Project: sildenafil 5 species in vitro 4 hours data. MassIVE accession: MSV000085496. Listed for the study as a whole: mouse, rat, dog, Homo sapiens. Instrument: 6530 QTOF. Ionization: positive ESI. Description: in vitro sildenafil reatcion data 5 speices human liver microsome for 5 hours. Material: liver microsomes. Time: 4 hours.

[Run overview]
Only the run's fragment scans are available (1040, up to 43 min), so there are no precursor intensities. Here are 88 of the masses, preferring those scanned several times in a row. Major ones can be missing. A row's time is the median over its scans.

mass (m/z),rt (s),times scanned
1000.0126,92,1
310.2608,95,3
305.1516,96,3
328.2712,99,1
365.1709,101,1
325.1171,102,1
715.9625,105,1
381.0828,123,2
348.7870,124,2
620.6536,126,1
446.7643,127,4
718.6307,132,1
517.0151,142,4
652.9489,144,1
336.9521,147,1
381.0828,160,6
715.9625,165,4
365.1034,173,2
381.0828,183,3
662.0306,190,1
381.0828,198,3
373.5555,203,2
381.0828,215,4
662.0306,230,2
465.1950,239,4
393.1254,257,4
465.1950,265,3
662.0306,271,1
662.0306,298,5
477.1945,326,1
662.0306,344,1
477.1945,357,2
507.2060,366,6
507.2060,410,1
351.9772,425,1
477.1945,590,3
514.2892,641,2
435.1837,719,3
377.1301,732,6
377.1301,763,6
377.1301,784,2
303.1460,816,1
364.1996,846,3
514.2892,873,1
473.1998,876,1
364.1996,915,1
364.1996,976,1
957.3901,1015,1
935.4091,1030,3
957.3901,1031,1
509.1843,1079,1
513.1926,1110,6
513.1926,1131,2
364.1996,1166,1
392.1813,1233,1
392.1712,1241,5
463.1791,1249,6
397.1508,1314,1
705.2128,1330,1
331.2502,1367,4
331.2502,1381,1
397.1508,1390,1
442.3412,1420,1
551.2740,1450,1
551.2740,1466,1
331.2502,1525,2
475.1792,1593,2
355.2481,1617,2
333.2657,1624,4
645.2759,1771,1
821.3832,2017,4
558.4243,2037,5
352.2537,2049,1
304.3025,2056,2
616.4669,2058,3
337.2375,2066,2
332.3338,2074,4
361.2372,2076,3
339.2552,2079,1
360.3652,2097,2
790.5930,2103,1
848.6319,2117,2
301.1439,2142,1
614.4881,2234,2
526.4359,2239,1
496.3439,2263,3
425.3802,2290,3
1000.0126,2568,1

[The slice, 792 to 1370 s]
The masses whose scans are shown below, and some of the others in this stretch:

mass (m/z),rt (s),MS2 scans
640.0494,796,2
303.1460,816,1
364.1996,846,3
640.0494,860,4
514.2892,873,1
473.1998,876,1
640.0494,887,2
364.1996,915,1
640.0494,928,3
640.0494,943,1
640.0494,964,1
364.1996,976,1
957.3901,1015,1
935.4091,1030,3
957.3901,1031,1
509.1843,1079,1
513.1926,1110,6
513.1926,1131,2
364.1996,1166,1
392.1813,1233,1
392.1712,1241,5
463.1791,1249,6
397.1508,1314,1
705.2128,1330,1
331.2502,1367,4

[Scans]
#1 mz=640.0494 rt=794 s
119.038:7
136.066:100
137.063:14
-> Best ion formula, uncertain: C15H25N5O17P3+. This scan alone may not settle the call.

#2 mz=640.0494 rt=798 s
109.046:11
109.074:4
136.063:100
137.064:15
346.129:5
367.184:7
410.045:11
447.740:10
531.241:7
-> Best ion formula, uncertain: C15H25N5O17P3+. This scan alone may not settle the call.
Candidates for C15H24N5O17P3 [M+H]+, with the chance of each:
  ADP-ribose 1''-phosphate, Nc1ncnc2c1ncn2C1OC(COP(=O)(O)OP(=O)(O)OCC2OC(OP(=O)(O)O)C(O)C2O)C(O)C1O (8%)
  ADP-ribose 2'-phosphate, Nc1ncnc2c1ncn2C1OC(COP(=O)(O)OP(=O)(O)OC2OC(CO)C(O)C2O)C(O)C1OP(=O)(O)O (4%)
  Nc1ncnc2c1ncn2C1OC(COP(=O)(O)OP(=O)(O)OCC2OC(O)C(O)C2O)C(O)C1OP(=O)(O)O (3%)
  not listed (85%)
Fragment ions:
  346.129 = C12H21N5O5P+

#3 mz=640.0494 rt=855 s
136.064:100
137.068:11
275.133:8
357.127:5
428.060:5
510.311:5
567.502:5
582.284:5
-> Best ion formula, uncertain: C15H25N5O17P3+.
Candidates for C15H24N5O17P3 [M+H]+, with the chance of each:
  ADP-ribose 1''-phosphate, Nc1ncnc2c1ncn2C1OC(COP(=O)(O)OP(=O)(O)OCC2OC(OP(=O)(O)O)C(O)C2O)C(O)C1O (14%)
  ADP-ribose 2'-phosphate, Nc1ncnc2c1ncn2C1OC(COP(=O)(O)OP(=O)(O)OC2OC(CO)C(O)C2O)C(O)C1OP(=O)(O)O (4%)
  not listed (82%)

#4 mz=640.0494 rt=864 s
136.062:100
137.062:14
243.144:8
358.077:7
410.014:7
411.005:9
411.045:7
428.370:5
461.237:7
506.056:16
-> Best ion formula, uncertain: C15H25N5O17P3+. This scan alone may not settle the call.
Fragment ions:
  358.077 = C8H17N5O9P+
  136.062 = C5H6N5+

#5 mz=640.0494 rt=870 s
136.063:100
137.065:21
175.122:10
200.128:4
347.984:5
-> Best ion formula, uncertain: C15H25N5O17P3+. This scan alone may not settle the call.
Fragment ions:
  136.063 = C5H6N5+

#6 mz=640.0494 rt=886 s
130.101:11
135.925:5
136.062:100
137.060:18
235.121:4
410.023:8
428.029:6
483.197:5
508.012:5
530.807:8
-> [M+H]+ of C15H24N5O17P3; a weak lead is Nc1ncnc2c1ncn2C1OC(COP(=O)(O)OP(=O)(O)OCC(O)C(O)C(O)C=O)C(O)C1OP(=O)(O)O or something close to it.
Candidates for C15H24N5O17P3 [M+H]+, with the chance of each:
  Nc1ncnc2c1ncn2C1OC(COP(=O)(O)OP(=O)(O)OCC(O)C(O)C(O)C=O)C(O)C1OP(=O)(O)O (6%)
  Nc1ncnc2c1ncn2C1OC(COP(=O)(O)OP(=O)(O)OCC2OC(O)C(O)C2O)C(O)C1OP(=O)(O)O (5%)
  ADP-ribose 2'-phosphate, Nc1ncnc2c1ncn2C1OC(COP(=O)(O)OP(=O)(O)OC2OC(CO)C(O)C2O)C(O)C1OP(=O)(O)O (3%)
  not listed (86%)
Fragment ions:
  235.121 = C9H20N2O3P+

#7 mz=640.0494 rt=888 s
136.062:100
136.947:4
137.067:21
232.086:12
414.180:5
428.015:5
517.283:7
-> Best ion formula, uncertain: C15H25N5O17P3+.
Candidates for C15H24N5O17P3 [M+H]+, with the chance of each:
  ADP-ribose 1''-phosphate, Nc1ncnc2c1ncn2C1OC(COP(=O)(O)OP(=O)(O)OCC2OC(OP(=O)(O)O)C(O)C2O)C(O)C1O (17%)
  ADP-ribose 2'-phosphate, Nc1ncnc2c1ncn2C1OC(COP(=O)(O)OP(=O)(O)OC2OC(CO)C(O)C2O)C(O)C1OP(=O)(O)O (3%)
  not listed (80%)
Fragment ions:
  232.086 = C8H15N3O3P+
  136.062 = C5H6N5+

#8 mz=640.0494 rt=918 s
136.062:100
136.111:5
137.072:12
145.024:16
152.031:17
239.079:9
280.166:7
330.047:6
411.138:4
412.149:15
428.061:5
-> Best ion formula, uncertain: C15H25N5O17P3+. This scan alone may not settle the call.
Candidates for C15H24N5O17P3 [M+H]+, with the chance of each:
  ADP-ribose 2'-phosphate, Nc1ncnc2c1ncn2C1OC(COP(=O)(O)OP(=O)(O)OC2OC(CO)C(O)C2O)C(O)C1OP(=O)(O)O (7%)
  Nc1ncnc2c1ncn2C1OC(COP(=O)(O)OP(=O)(O)OCC2OC(O)C(O)C2O)C(O)C1OP(=O)(O)O (5%)
  ADP-ribose 1''-phosphate, Nc1ncnc2c1ncn2C1OC(COP(=O)(O)OP(=O)(O)OCC2OC(OP(=O)(O)O)C(O)C2O)C(O)C1O (4%)
  Nc1ncnc2c1ncn2C1OC(COP(=O)(O)OP(=O)(O)OCC(O)C(O)C(O)C=O)C(O)C1OP(=O)(O)O (3%)
  not listed (81%)
Fragment ions:
  280.166 = C14H22N3O3+
  239.079 = C9H11N4O4+
  145.024 = C4H5N2O4+
  137.072 = C7H9N2O+
  136.062 = C5H6N5+

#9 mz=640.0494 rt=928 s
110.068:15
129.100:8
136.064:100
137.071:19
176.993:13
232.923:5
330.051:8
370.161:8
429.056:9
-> Best ion formula, uncertain: C15H25N5O17P3+.
Candidates for C15H24N5O17P3 [M+H]+, with the chance of each:
  ADP-ribose 1''-phosphate, Nc1ncnc2c1ncn2C1OC(COP(=O)(O)OP(=O)(O)OCC2OC(OP(=O)(O)O)C(O)C2O)C(O)C1O (14%)
  ADP-ribose 2'-phosphate, Nc1ncnc2c1ncn2C1OC(COP(=O)(O)OP(=O)(O)OC2OC(CO)C(O)C2O)C(O)C1OP(=O)(O)O (5%)
  Nc1ncnc2c1ncn2C1OC(COP(=O)(O)OP(=O)(O)OCC(O)C(O)C(O)C=O)C(O)C1OP(=O)(O)O (3%)
  not listed (78%)
Fragment ions:
  429.056 = C12H18N2O13P+
  330.051 = C9H18NO8P2+
  176.993 = C3H4N3O4P+•
  137.071 = C7H9N2O+

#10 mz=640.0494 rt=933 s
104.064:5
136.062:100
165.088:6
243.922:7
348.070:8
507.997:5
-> Ion C15H25N5O17P3+, likely [M+H]+ of C15H24N5O17P3; structure open.
Candidates for C15H24N5O17P3 [M+H]+, with the chance of each:
  ADP-ribose 1''-phosphate, Nc1ncnc2c1ncn2C1OC(COP(=O)(O)OP(=O)(O)OCC2OC(OP(=O)(O)O)C(O)C2O)C(O)C1O (20%)
  Nc1ncnc2c1ncn2C1OC(COP(=O)(O)OP(=O)(O)OCC2OC(O)C(OP(=O)(O)O)C2O)C(O)C1O (7%)
  Nc1ncnc2c1ncn2C1OC(COP(=O)(O)OP(=O)(O)OP(=O)(O)OCC2OC(O)C(O)C2O)C(O)C1O (5%)
  ADP-ribose 2'-phosphate, Nc1ncnc2c1ncn2C1OC(COP(=O)(O)OP(=O)(O)OC2OC(CO)C(O)C2O)C(O)C1OP(=O)(O)O (4%)
  Nc1ncnc2c1ncn2C1OC(COP(=O)(O)OP(=O)(O)OP(=O)(O)O)C(O)C1OC1OC(CO)C(O)C1O (3%)
  not listed (61%)
Fragment ions:
  165.088 = C5H13N2O4+
  136.062 = C5H6N5+

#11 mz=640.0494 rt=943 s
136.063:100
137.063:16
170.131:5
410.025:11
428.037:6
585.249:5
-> [M+H]+ of C15H24N5O17P3; a weak lead is Nc1ncnc2c1ncn2C1OC(COP(=O)(O)OP(=O)(O)OCC(O)C(O)C(O)C=O)C(O)C1OP(=O)(O)O or something close to it.
Candidates for C15H24N5O17P3 [M+H]+, with the chance of each:
  Nc1ncnc2c1ncn2C1OC(COP(=O)(O)OP(=O)(O)OCC(O)C(O)C(O)C=O)C(O)C1OP(=O)(O)O (7%)
  Nc1ncnc2c1ncn2C1OC(COP(=O)(O)OP(=O)(O)OCC2OC(O)C(O)C2O)C(O)C1OP(=O)(O)O (5%)
  ADP-ribose 2'-phosphate, Nc1ncnc2c1ncn2C1OC(COP(=O)(O)OP(=O)(O)OC2OC(CO)C(O)C2O)C(O)C1OP(=O)(O)O (3%)
  not listed (85%)

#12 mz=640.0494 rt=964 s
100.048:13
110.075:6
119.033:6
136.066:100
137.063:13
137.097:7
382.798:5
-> [M+H]+ of C15H24N5O17P3; a weak lead is Nc1ncnc2c1ncn2C1OC(COP(=O)(O)OP(=O)(O)OCC(O)C(O)C(O)C=O)C(O)C1OP(=O)(O)O or something close to it.
Candidates for C15H24N5O17P3 [M+H]+, with the chance of each:
  Nc1ncnc2c1ncn2C1OC(COP(=O)(O)OP(=O)(O)OCC(O)C(O)C(O)C=O)C(O)C1OP(=O)(O)O (6%)
  Nc1ncnc2c1ncn2C1OC(COP(=O)(O)OP(=O)(O)OCC2OC(O)C(O)C2O)C(O)C1OP(=O)(O)O (5%)
  ADP-ribose 2'-phosphate, Nc1ncnc2c1ncn2C1OC(COP(=O)(O)OP(=O)(O)OC2OC(CO)C(O)C2O)C(O)C1OP(=O)(O)O (3%)
  not listed (86%)
Fragment ions:
  137.097 = C9H13O+

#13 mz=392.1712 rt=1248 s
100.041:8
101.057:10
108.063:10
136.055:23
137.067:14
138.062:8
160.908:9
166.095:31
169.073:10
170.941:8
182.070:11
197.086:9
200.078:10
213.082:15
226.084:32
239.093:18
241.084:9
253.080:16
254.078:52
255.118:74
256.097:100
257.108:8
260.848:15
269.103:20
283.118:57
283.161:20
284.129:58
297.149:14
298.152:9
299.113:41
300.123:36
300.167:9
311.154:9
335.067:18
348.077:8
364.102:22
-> Best ion formula, uncertain: C20H26NO7+.

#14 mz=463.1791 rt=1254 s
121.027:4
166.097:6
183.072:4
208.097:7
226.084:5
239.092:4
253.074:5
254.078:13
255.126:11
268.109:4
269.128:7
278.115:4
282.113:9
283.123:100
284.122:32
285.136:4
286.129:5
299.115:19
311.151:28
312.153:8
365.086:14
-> Best ion formula, uncertain: C20H27N6O5S+. This scan alone may not settle the call.
Candidates for C20H26N6O5S [M+H]+, with the chance of each:
  CCCc1nc(C)c2c(=O)[nH]c(-c3cc(S(=O)(=O)NCCNC=O)ccc3OCC)nn12 (in silico) (11%)
  not listed (89%)
Fragment ions:
  284.122 = C16H18N3S+ (C4H9N3O5 lost)
  283.123 = C12H19N4O2S+ (C8H8N2O3 lost)
  278.115 = C13H16N3O4+ (C7H11N3OS lost)
  269.128 = C8H21N4O4S+ (C12H6N2O lost)
  254.078 = C10H12N3O5+
  226.084 = C9H12N3O4+
  208.097 = C11H14NO3+
  166.097 = C8H12N3O+

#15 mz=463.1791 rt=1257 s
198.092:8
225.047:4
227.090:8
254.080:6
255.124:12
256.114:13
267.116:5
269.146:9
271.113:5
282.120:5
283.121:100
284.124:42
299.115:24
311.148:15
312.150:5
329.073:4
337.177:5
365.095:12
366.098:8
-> Best ion formula, uncertain: C20H27N6O5S+. This scan alone may not settle the call.
Candidates for C20H26N6O5S [M+H]+, with the chance of each:
  CCCc1nc(C)c2c(=O)[nH]c(-c3cc(S(=O)(=O)NCCNC=O)ccc3OCC)nn12 (in silico) (12%)
  not listed (88%)
Fragment ions:
  365.095 = C18H15N5O2S+•
  337.177 = C17H25N2O5+ (C3H2N4S lost)
  311.148 = C12H19N6O4+ (C8H8OS lost)
  299.115 = C15H15N4O3+ (C5H12N2O2S lost)
  282.120 = C11H16N5O4+ (C9H11NOS lost)
  271.113 = C12H19N2O3S+ (C8H8N4O2 lost)
  256.114 = C13H20O3S+•

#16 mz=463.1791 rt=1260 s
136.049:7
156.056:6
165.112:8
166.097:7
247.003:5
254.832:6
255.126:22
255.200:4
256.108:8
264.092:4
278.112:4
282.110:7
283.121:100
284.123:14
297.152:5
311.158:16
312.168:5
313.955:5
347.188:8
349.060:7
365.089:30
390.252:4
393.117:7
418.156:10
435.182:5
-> Best ion formula, uncertain: C20H27N6O5S+. This scan alone may not settle the call.
Candidates for C20H26N6O5S [M+H]+, with the chance of each:
  CCCc1nc(C)c2c(=O)[nH]c(-c3cc(S(=O)(=O)NCCNC=O)ccc3OCC)nn12 (in silico) (12%)
  not listed (88%)
Fragment ions:
  435.182 = C19H27N6O4S+ (CO lost)
  418.156 = C19H24N5O4S+ (CH3NO lost)
  312.168 = C13H22N5O4+ (C7H5NOS lost)
  282.110 = C12H16N3O5+ (C8H11N3S lost)
  264.092 = C11H14N5OS+ (C9H13NO4 lost)
  166.097 = C8H12N3O+

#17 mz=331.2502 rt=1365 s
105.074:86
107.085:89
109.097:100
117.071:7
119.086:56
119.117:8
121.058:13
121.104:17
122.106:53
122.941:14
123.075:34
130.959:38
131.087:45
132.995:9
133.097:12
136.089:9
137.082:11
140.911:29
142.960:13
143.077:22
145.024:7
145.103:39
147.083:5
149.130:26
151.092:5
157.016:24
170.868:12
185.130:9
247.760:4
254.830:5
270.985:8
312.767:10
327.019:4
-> Best ion formula, uncertain: C18H35O5+. Another ion of the same compound would help confirm this. Some main peaks are unassigned, so the spectrum may be mixed.

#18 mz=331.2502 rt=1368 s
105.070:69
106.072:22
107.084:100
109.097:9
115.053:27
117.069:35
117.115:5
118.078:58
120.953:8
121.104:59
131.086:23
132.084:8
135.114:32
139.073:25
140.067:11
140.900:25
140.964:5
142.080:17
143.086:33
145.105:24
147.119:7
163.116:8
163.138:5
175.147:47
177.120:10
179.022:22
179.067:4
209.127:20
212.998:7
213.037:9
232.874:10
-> Best ion formula, uncertain: C18H35O5+. Another ion of the same compound would help confirm this.

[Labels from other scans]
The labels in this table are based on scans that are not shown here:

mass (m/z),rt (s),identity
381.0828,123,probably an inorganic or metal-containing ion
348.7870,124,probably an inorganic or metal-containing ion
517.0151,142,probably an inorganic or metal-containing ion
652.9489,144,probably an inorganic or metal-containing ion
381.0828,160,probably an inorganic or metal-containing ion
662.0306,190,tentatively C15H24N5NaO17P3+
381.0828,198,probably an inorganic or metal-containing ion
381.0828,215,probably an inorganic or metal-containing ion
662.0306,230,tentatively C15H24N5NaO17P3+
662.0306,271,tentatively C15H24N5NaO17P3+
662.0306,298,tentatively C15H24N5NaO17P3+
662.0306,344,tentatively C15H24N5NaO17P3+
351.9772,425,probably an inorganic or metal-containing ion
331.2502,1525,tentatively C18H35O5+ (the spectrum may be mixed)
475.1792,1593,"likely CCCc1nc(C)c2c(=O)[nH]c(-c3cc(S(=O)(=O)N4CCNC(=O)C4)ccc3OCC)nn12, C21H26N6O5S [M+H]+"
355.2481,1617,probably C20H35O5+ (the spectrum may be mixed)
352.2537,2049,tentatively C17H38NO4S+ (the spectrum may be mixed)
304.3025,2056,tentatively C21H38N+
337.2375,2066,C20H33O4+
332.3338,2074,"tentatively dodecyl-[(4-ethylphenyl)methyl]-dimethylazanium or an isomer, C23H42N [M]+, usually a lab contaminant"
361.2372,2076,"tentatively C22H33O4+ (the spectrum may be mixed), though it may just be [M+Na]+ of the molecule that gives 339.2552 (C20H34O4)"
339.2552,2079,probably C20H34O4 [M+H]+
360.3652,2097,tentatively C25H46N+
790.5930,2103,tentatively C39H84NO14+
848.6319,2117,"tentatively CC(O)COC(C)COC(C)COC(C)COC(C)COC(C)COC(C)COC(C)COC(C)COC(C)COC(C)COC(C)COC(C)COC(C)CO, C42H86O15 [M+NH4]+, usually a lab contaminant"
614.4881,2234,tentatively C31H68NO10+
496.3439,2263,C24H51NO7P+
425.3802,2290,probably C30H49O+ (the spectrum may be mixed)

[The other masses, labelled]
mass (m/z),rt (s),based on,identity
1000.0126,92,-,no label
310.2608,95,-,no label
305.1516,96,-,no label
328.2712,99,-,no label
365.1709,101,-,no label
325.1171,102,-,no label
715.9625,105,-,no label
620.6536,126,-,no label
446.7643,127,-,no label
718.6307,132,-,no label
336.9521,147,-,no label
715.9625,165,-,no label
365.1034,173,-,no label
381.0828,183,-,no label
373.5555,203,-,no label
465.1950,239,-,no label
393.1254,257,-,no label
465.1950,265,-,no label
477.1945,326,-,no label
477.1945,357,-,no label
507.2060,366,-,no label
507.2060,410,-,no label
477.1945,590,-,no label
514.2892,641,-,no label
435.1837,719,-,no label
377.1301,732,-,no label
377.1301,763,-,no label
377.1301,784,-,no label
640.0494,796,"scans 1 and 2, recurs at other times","tentatively C15H25N5O17P3+ (perhaps background, or a peak's tail)"
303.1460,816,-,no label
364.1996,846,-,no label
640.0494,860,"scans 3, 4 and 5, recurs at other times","tentatively C15H25N5O17P3+ (perhaps background, or a peak's tail)"
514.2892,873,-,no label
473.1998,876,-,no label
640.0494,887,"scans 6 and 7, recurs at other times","tentatively Nc1ncnc2c1ncn2C1OC(COP(=O)(O)OP(=O)(O)OCC(O)C(O)C(O)C=O)C(O)C1OP(=O)(O)O or an isomer, C15H24N5O17P3 [M+H]+ (perhaps background, or a peak's tail)"
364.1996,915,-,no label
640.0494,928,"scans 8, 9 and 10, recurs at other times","probably C15H24N5O17P3 [M+H]+ (perhaps background, or a peak's tail)"
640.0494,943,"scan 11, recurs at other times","tentatively Nc1ncnc2c1ncn2C1OC(COP(=O)(O)OP(=O)(O)OCC(O)C(O)C(O)C=O)C(O)C1OP(=O)(O)O or an isomer, C15H24N5O17P3 [M+H]+ (perhaps background, or a peak's tail)"
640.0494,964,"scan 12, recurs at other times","tentatively Nc1ncnc2c1ncn2C1OC(COP(=O)(O)OP(=O)(O)OCC(O)C(O)C(O)C=O)C(O)C1OP(=O)(O)O or an isomer, C15H24N5O17P3 [M+H]+ (perhaps background, or a peak's tail)"
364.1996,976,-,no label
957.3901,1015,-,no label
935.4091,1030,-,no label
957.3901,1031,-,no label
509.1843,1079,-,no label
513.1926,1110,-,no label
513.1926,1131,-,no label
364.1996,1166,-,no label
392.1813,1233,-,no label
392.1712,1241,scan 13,tentatively C20H26NO7+
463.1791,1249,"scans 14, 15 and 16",tentatively C20H27N6O5S+
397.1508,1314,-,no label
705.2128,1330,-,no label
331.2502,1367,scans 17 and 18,tentatively C18H35O5+ (the spectrum may be mixed)
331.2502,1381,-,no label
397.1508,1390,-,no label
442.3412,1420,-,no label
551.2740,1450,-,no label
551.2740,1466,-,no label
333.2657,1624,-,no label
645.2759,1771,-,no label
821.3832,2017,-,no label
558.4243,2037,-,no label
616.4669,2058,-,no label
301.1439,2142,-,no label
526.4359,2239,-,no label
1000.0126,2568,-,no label